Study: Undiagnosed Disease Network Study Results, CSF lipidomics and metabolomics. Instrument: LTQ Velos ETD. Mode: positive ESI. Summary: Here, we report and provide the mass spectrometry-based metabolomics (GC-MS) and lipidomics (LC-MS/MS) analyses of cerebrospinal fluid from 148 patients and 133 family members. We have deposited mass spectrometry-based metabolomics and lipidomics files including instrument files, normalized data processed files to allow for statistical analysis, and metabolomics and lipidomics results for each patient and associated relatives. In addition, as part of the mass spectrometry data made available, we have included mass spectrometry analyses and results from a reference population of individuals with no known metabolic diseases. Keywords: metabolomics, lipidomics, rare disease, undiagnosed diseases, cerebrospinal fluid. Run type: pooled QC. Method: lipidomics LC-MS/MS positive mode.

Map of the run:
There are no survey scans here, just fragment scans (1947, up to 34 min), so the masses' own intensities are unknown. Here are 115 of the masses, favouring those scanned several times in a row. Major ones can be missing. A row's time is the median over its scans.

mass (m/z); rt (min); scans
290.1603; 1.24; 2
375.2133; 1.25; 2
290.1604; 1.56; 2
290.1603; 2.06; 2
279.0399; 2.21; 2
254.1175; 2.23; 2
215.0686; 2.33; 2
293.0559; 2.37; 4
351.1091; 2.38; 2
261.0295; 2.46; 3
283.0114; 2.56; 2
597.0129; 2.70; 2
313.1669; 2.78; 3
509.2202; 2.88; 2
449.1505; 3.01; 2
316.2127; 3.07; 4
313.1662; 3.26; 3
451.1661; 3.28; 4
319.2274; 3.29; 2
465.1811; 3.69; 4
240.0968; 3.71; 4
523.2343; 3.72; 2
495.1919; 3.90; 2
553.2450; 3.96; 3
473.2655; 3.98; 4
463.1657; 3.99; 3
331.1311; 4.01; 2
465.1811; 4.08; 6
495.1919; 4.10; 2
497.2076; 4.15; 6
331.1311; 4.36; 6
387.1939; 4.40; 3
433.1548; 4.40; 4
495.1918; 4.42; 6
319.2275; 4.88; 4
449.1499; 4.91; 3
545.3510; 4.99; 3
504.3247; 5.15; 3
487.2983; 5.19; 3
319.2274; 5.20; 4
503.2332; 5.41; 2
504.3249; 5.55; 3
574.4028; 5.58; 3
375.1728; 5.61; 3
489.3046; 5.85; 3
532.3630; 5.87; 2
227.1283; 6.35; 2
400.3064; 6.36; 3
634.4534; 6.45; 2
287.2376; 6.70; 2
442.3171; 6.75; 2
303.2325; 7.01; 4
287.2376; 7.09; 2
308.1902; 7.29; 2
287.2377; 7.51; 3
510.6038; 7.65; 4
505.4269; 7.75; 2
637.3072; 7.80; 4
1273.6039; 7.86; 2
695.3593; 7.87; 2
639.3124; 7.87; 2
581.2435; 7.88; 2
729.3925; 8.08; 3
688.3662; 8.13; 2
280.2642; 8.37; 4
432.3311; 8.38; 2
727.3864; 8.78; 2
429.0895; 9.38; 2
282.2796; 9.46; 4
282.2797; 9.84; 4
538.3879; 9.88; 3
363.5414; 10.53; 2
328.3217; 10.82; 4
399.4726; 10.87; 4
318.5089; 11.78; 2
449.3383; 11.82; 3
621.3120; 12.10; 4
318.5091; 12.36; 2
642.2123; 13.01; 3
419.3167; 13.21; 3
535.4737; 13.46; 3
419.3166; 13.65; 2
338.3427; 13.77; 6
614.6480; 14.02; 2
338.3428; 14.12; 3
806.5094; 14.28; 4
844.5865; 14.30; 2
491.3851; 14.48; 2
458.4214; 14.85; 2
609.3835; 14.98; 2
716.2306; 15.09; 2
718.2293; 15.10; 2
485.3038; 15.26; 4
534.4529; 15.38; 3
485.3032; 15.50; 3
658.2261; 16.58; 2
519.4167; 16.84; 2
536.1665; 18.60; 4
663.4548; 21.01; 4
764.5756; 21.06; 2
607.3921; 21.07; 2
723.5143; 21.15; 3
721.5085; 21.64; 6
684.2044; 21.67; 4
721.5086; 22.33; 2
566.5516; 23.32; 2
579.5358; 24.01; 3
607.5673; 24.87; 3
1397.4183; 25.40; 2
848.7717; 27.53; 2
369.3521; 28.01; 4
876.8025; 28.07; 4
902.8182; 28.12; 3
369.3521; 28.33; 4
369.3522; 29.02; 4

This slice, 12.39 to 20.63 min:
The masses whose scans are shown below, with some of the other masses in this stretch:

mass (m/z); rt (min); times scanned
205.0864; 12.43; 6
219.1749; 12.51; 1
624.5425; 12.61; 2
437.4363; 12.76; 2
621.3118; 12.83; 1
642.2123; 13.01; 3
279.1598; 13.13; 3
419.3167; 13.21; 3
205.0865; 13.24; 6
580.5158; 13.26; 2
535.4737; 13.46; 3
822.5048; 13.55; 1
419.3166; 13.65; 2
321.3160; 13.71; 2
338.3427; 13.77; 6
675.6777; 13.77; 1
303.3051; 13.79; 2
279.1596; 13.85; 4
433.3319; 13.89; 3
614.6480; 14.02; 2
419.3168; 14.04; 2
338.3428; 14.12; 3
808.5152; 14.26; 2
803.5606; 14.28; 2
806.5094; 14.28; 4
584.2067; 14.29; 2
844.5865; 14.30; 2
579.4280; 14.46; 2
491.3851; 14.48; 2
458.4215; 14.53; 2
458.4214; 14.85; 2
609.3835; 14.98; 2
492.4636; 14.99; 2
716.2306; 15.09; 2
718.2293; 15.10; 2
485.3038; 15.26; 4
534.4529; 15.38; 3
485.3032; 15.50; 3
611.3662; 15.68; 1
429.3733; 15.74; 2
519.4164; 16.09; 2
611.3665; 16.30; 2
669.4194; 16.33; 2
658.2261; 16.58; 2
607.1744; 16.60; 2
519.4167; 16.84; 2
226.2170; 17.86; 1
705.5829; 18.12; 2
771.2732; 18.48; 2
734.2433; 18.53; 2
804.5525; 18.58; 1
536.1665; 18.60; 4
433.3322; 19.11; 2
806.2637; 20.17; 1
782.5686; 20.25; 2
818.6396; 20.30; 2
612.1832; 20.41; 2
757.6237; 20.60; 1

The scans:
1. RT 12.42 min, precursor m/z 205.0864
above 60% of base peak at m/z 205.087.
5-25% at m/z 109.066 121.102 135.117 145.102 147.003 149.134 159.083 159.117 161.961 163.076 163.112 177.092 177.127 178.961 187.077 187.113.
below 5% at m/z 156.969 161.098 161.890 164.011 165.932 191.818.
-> Best ion formula, uncertain: C12H13O3+. This scan alone may not settle the call.

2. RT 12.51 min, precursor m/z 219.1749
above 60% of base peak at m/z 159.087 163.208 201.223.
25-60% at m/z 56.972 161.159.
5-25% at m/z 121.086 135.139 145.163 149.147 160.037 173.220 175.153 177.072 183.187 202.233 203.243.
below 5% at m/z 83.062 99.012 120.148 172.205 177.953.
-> Best ion formula, uncertain: C15H23O+. This scan alone may not settle the call.

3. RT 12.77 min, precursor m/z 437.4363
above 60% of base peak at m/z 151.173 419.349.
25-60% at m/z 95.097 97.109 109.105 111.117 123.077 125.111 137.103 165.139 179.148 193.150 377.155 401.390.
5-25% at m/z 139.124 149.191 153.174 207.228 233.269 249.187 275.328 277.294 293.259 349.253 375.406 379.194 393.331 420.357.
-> Ion formula C29H57O2+; adduct and structure open. This scan alone may not settle the call. Much of the strong signal is not assigned to this ion.

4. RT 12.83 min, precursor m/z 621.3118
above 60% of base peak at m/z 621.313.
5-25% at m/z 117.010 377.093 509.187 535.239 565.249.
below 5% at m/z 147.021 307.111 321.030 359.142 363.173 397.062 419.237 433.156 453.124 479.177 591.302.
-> Likely formula C33H50O7P2 ([M+H]+, ion C33H51O7P2+). Confidence 0.89. Class: Benzene and substituted derivatives. This scan alone may not settle the call.
Structure candidates for C33H50O7P2 [M+H]+, most likely first: CC(C)(C)c1ccc(OP2OCC3(CO2)COP(=O)(Oc2ccc(C(C)(C)C)cc2C(C)(C)C)OC3)c(C(C)(C)C)c1 (29%); CC(C)(C)c1ccc(OP2(=O)OCC3(CO2)COP(=O)(c2ccc(C(C)(C)C)cc2C(C)(C)C)OC3)c(C(C)(C)C)c1 (in silico) (3%); none of these (68%)
Fragment ions: 621.313 precursor; 591.302 C32H49O6P2+ (CH2O lost); 565.249 C29H43O7P2+ (C4H8 lost); 535.239 C28H41O6P2+ (C5H10O lost); 509.187 C25H35O7P2+; 479.177 C24H33O6P2+; 453.124 C21H27O7P2+; 433.156 C19H31O7P2+; 377.093 C15H23O7P2+; 363.173 C20H28O4P+; 321.030 C11H15O7P2+

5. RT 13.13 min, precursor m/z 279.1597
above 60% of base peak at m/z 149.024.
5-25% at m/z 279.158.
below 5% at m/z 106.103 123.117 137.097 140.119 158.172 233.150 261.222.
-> [M+H]+ of C16H22O4; a weak lead is Dibutyl phthalate, CCCCOC(=O)c1ccccc1C(=O)OCCCC or something close to it. Confidence 0.52.
Fragment ions: 279.158 precursor; 149.024 C8H5O3+

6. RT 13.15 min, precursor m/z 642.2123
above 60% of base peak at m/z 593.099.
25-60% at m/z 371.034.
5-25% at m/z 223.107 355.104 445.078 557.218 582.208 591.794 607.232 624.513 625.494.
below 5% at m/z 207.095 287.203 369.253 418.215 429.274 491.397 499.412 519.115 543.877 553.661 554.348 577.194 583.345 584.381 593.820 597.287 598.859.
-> Reads as siloxane background ion. This scan alone may not settle the call. Confidence 0.93.

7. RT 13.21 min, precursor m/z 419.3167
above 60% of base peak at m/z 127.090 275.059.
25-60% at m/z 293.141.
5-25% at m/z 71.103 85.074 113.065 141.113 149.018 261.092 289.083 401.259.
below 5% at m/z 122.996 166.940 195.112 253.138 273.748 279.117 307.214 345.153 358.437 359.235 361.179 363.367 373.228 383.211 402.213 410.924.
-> Best ion formula, uncertain: C26H43O4+. This scan alone may not settle the call. Much of the strong signal is not assigned to this ion.

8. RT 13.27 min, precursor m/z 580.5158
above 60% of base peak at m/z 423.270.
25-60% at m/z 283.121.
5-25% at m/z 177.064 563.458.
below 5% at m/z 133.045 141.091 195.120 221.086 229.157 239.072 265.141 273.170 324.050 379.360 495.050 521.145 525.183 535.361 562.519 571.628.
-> Best ion formula, uncertain: C32H70NO7+. This scan alone may not settle the call. Much of the strong signal is not assigned to this ion.

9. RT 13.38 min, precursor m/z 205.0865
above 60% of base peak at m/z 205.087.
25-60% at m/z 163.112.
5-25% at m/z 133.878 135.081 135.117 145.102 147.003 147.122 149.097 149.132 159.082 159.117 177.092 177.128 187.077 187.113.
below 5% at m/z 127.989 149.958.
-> Best ion formula, uncertain: C12H13O3+. This scan alone may not settle the call.

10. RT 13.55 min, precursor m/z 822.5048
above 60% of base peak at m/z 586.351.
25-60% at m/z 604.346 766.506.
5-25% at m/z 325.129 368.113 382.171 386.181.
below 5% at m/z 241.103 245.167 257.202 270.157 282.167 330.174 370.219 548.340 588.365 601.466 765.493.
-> Likely formula C48H69N3O7 ([M+Na]+, ion C48H69N3NaO7+). This scan alone may not settle the call. Confidence 0.83.
Structure candidates for C48H69N3O7 [M+Na]+, most likely first: CC(C)(C)c1cc(Cn2c(=O)n(Cc3cc(C(C)(C)C)c(O)c(C(C)(C)C)c3)c(=O)n(Cc3cc(C(C)(C)C)c(O)c(C(C)(C)CO)c3)c2=O)cc(C(C)(C)C)c1O (in silico) (5%); CC(C)(C)c1cc(Cn2c(=O)n(Cc3cc(C(C)(C)C)c(O)c(C(C)(C)C)c3)c(=O)n(C(O)c3cc(C(C)(C)C)c(O)c(C(C)(C)C)c3)c2=O)cc(C(C)(C)C)c1O (in silico) (3%); CC(C)(C)c1cc(Cn2c(=O)n(Cc3cc(C(C)(C)C)c(O)c(C(C)(C)C)c3)c(=O)n(Cc3cc(C(C)(C)C)c(O)c(C(C)(C)C)c3O)c2=O)cc(C(C)(C)C)c1O (in silico) (3%); none of these (89%)
Fragment ions: 386.181 C19H27N2NaO5+•; 368.113 C20H18NO6+; 325.129 C16H21O7+

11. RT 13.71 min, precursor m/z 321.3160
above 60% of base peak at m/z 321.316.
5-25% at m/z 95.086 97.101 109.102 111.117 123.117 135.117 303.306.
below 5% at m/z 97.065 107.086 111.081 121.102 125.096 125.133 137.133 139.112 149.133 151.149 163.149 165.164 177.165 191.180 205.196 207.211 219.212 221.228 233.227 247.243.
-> Ion formula C22H41O+; adduct and structure open. Confidence 1.00. Class: Fatty Acyls.
Fragment ions: 321.316 precursor; 247.243 C18H31+ (C4H10O lost); 233.227 C17H29+ (C5H12O lost); 221.228 C16H29+; 219.212 C16H27+; 207.211 C15H27+; 205.196 C15H25+; 191.180 C14H23+; 177.165 C13H21+; 165.164 C12H21+; 163.149 C12H19+; 151.149 C11H19+; 149.133 C11H17+; 139.112 C9H15O+; 137.133 C10H17+; 135.117 C10H15+; 125.133 C9H17+; 125.096 C8H13O+; 123.117 C9H15+; 121.102 C9H13+; 111.117 C8H15+; 111.081 C7H11O+; 109.102 C8H13+; 107.086 C8H11+; 97.101 C7H13+; 97.065 C6H9O+; 95.086 C7H11+

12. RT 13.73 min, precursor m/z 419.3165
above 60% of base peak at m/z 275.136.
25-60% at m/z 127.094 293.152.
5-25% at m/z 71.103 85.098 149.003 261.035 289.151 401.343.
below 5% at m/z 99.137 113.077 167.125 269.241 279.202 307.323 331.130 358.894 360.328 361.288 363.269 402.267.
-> Best ion formula, uncertain: C26H43O4+. This scan alone may not settle the call. Much of the strong signal is not assigned to this ion.

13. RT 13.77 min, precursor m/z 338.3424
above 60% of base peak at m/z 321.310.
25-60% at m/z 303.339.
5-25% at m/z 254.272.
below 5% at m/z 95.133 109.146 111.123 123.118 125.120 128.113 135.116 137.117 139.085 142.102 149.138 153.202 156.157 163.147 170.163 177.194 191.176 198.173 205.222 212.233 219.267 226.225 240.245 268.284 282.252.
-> Ion formula C22H44NO+; adduct and structure open. This scan alone may not settle the call. Much of the strong signal is not assigned to this ion.

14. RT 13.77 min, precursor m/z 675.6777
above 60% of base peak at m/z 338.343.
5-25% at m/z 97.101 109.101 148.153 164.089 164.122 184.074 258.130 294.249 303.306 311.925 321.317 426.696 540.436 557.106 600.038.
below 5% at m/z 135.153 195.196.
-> Probably FA 22:1 amide, C22H43NO, as [2M+H]+. This ion alone may not settle the call. Confidence 0.90.
Fragment ions: 338.343 C22H44NO+; 109.101 C8H13+; 97.101 C7H13+

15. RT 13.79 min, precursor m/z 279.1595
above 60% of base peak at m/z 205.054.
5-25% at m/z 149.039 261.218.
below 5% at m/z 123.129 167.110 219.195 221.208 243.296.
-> Ion formula C16H23O4+; adduct and structure open. This scan alone may not settle the call. Much of the strong signal is not assigned to this ion.

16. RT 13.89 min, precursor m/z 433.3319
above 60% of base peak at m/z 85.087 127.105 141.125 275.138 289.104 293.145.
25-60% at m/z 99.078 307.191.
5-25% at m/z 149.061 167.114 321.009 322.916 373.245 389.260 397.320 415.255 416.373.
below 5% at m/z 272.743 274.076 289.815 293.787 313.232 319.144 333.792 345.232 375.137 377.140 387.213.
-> Best ion formula, uncertain: C27H45O4+. Much of the strong signal is not assigned to this ion.

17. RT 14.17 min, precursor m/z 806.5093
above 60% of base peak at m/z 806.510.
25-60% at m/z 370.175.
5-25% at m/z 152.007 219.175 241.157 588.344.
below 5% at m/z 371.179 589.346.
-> [M+Na]+ of C48H69N3O6; a weak lead is CC(C)Cc1cc(Cn2c(=O)n(Cc3cc(CC(C)C)c(O)c(C(C)(C)C)c3)c(=O)n(Cc3cc(CC(C)C)c(O)c(C(C)(C)C)c3)c2=O)cc(C(C)(C)C)c1O or something close to it. Confidence 0.51. Class: Benzene and substituted derivatives.
Fragment ions: 806.510 precursor; 588.344 C35H46N3O5+; 241.157 C15H22NaO+; 219.175 C15H23O+; 152.007 C3H3N3NaO3+

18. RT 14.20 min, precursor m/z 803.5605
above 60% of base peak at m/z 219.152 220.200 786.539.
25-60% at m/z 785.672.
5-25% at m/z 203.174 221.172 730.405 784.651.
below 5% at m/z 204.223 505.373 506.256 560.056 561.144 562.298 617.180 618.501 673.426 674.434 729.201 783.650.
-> Best ion formula, uncertain: C48H73N4O6+. The selected precursor is its M+2 isotope peak.

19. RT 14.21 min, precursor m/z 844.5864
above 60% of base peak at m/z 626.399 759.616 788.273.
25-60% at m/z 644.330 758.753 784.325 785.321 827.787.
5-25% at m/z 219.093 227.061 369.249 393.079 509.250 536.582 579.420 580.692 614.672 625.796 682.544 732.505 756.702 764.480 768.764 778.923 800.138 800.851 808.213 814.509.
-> Best ion formula, uncertain: C49H83NO8P+. Much of the strong signal is not assigned to this ion.

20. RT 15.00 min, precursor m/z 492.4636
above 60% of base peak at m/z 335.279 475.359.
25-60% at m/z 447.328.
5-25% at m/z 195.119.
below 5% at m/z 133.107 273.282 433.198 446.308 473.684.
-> Best ion formula, uncertain: C28H62NO5+. This scan alone may not settle the call. Much of the strong signal is not assigned to this ion.

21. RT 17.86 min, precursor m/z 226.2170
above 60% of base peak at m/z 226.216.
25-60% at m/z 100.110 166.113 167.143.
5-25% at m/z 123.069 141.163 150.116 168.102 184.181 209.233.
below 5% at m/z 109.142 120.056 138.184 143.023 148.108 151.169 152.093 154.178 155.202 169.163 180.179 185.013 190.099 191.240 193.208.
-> Neutral losses: C3H9N to 167.143. By mass alone: 167.143 C11H19O+. Formula: undetermined. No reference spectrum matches.

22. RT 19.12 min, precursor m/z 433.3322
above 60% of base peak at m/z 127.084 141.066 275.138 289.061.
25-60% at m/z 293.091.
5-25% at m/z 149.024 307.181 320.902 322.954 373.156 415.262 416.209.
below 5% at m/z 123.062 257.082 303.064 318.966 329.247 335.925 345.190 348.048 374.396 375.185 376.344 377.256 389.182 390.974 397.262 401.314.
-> Best ion formula, uncertain: C27H45O4+. The call may need more than this one scan. Much of the strong signal is not assigned to this ion.

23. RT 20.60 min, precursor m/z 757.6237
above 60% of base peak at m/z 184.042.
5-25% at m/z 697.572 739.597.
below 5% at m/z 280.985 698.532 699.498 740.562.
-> Best ion formula, uncertain: C43H86N2O6P+. This scan alone may not settle the call.

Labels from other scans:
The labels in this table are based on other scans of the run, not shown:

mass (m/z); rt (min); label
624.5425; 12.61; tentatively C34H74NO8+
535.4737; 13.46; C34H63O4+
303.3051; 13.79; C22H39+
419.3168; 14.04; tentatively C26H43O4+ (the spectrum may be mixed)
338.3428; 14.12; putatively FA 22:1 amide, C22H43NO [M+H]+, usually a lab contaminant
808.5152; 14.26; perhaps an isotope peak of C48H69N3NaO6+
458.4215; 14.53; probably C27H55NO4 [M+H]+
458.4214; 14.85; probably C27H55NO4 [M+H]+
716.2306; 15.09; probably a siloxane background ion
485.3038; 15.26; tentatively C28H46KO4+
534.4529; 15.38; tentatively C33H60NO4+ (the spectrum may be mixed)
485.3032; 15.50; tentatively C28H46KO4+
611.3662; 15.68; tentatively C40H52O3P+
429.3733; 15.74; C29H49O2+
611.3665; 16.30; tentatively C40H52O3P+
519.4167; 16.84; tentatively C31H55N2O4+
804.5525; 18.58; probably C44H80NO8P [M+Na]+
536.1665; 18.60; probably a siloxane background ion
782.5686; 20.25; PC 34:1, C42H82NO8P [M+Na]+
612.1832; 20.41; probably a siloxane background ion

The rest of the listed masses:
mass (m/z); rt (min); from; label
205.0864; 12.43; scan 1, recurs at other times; tentatively C12H13O3+ (perhaps background, or a peak's tail)
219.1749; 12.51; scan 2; tentatively C15H23O+
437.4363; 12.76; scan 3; probably C29H57O2+ (the spectrum may be mixed)
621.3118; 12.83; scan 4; probably C33H50O7P2 [M+H]+
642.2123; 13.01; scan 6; probably a siloxane background ion
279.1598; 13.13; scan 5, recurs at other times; tentatively Dibutyl phthalate or an isomer, C16H22O4 [M+H]+, usually a lab contaminant (perhaps background, or a peak's tail)
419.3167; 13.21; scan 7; tentatively C26H43O4+ (the spectrum may be mixed)
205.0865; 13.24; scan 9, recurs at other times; tentatively C12H13O3+ (perhaps background, or a peak's tail)
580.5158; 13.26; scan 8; tentatively C32H70NO7+ (the spectrum may be mixed)
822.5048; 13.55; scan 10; probably C48H69N3O7 [M+Na]+
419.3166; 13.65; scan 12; tentatively C26H43O4+ (the spectrum may be mixed)
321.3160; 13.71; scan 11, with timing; probably [M+H-NH3]+ of the molecule that gives 675.6777 (likely FA 22:1 amide), usually a lab contaminant
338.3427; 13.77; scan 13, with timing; probably [M+H]+ of the molecule that gives 675.6777 (likely FA 22:1 amide), usually a lab contaminant
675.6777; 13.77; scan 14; likely FA 22:1 amide, C22H43NO [2M+H]+, usually a lab contaminant
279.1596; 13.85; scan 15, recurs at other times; probably C16H23O4+ (the spectrum may be mixed) (perhaps background, or a peak's tail)
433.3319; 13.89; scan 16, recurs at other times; tentatively C27H45O4+ (the spectrum may be mixed) (perhaps background, or a peak's tail)
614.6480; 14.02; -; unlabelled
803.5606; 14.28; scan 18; perhaps an isotope peak of C48H73N4O6+
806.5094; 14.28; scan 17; tentatively CC(C)Cc1cc(Cn2c(=O)n(Cc3cc(CC(C)C)c(O)c(C(C)(C)C)c3)c(=O)n(Cc3cc(CC(C)C)c(O)c(C(C)(C)C)c3)c2=O)cc(C(C)(C)C)c1O or an isomer, C48H69N3O6 [M+Na]+, usually a lab contaminant
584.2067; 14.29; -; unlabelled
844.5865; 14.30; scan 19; tentatively C49H83NO8P+ (the spectrum may be mixed)
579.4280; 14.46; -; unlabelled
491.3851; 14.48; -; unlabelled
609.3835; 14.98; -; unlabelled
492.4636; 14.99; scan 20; tentatively C28H62NO5+ (the spectrum may be mixed)
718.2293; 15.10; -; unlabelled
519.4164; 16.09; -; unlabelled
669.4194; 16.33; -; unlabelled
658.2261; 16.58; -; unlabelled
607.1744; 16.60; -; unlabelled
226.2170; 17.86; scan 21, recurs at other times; unlabelled (perhaps background, or a peak's tail)
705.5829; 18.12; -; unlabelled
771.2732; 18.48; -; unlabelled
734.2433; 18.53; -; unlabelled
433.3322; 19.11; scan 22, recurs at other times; tentatively C27H45O4+ (the spectrum may be mixed) (perhaps background, or a peak's tail)
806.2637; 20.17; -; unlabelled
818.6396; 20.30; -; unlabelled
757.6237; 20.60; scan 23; tentatively C43H86N2O6P+

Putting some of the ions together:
- At 13.77 min, 3 masses probably come from one molecule, likely FA 22:1 amide (C22H43NO), usually a lab contaminant: 675.6777 [2M+H]+, 338.3427 [M+H]+ and 321.3160 [M+H-NH3]+.